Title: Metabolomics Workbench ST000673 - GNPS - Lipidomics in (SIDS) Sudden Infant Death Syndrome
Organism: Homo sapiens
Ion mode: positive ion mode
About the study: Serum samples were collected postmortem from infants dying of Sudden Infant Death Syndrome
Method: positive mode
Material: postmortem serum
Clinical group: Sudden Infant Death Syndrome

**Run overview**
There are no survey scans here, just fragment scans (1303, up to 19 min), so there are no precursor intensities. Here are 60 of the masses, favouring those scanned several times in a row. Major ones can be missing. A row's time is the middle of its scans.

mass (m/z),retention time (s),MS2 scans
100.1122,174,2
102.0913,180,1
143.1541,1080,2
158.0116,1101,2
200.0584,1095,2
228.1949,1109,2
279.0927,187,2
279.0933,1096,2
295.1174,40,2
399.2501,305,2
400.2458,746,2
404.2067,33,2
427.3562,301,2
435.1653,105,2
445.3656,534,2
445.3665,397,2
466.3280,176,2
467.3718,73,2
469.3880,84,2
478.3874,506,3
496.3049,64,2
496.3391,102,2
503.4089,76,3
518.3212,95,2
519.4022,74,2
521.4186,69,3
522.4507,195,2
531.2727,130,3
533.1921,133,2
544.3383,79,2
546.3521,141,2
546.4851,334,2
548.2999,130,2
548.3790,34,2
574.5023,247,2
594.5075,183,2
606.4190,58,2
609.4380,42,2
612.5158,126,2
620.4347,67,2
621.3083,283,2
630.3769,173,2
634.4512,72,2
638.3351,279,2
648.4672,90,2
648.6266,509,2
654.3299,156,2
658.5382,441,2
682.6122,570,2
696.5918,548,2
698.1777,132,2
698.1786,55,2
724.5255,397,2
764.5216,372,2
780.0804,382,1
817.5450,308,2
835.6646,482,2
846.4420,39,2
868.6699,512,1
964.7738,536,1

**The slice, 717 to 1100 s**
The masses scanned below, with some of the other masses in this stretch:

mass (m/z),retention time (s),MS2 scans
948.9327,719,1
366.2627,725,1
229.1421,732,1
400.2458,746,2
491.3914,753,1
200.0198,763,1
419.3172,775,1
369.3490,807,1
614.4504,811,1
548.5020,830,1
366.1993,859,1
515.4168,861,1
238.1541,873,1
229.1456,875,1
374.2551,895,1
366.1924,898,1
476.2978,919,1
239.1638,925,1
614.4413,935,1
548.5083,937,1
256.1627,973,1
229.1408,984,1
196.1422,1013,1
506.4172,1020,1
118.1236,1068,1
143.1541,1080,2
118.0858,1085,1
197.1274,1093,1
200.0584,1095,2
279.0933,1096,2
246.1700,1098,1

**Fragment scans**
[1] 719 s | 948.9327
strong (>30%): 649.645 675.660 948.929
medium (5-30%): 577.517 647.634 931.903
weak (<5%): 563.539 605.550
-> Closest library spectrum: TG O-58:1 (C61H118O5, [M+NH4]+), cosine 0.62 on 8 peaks; too weak to name it.

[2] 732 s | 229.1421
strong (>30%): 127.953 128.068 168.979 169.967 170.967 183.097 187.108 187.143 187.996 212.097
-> Tentative composition C12H21O4+. The call may need more than this one scan.

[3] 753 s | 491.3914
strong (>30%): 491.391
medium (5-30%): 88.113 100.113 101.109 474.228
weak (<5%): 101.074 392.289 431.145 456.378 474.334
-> Tentative composition C30H52NO4+. The selected precursor is its M+1 isotope peak.

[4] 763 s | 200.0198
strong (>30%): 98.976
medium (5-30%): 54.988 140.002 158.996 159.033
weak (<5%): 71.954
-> Likely calcium adduct ion: CaC6H10NO4+. (p = 0.80)

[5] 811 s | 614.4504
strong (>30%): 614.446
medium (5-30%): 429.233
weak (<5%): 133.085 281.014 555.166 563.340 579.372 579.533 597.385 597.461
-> Tentatively CCCCCCCCCCCCOCCOCCOCCOCCOCCOCCOCCOCCOCC(=O)O or a related isomer (C30H60O11, [M+NH4]+).

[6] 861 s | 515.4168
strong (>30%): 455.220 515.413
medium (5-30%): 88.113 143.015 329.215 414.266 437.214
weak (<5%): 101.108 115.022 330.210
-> Low-mass fragments fit 101.108 C5H13N2+, 88.113 C5H14N+.

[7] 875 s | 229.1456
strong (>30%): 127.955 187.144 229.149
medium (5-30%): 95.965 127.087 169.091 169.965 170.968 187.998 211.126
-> Unassigned.

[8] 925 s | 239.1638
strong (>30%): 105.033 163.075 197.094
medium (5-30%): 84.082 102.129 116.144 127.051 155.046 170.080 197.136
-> Low-mass fragments fit 116.144 C7H18N+, 102.129 C6H16N+.

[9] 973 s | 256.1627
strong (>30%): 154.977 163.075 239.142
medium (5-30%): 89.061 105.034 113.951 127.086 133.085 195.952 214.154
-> Neutral losses: C2H2O to 214.154. Low-mass fragments fit 89.061 C4H9O2+.

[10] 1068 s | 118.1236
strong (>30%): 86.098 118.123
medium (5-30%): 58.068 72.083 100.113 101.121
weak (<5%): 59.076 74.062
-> Neutral losses: CH4O to 86.098, C2H6O to 72.083.

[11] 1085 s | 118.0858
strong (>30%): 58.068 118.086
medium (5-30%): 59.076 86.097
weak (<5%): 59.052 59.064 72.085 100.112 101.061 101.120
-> Composition C5H12NO2+; not identified further.

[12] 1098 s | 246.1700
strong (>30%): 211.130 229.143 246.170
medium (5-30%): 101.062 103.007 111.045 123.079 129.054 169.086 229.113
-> Neutral losses: NH3 to 229.143.

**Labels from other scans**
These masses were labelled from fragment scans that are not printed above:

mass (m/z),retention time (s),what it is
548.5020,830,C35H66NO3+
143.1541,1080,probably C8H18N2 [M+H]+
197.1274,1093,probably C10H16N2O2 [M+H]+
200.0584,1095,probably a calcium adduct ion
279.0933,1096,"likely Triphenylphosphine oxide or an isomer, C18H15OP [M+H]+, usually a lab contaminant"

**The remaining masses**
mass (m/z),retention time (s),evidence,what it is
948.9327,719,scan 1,unassigned
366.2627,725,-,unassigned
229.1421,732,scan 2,tentatively C12H21O4+
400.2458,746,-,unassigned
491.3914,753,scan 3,perhaps an isotope peak of C30H52NO4+
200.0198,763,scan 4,probably a calcium adduct ion
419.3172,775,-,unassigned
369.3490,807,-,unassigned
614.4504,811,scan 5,"tentatively CCCCCCCCCCCCOCCOCCOCCOCCOCCOCCOCCOCCOCC(=O)O or an isomer, C30H60O11 [M+NH4]+, usually a lab contaminant"
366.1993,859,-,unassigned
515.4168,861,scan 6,unassigned
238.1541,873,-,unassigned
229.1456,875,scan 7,unassigned
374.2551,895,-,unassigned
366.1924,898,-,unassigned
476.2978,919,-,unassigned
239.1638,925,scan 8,unassigned
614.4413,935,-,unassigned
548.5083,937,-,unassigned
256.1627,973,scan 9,unassigned
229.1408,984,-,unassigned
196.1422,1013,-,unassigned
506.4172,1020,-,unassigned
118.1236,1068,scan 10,unassigned
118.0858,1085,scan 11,probably C5H12NO2+
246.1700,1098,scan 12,unassigned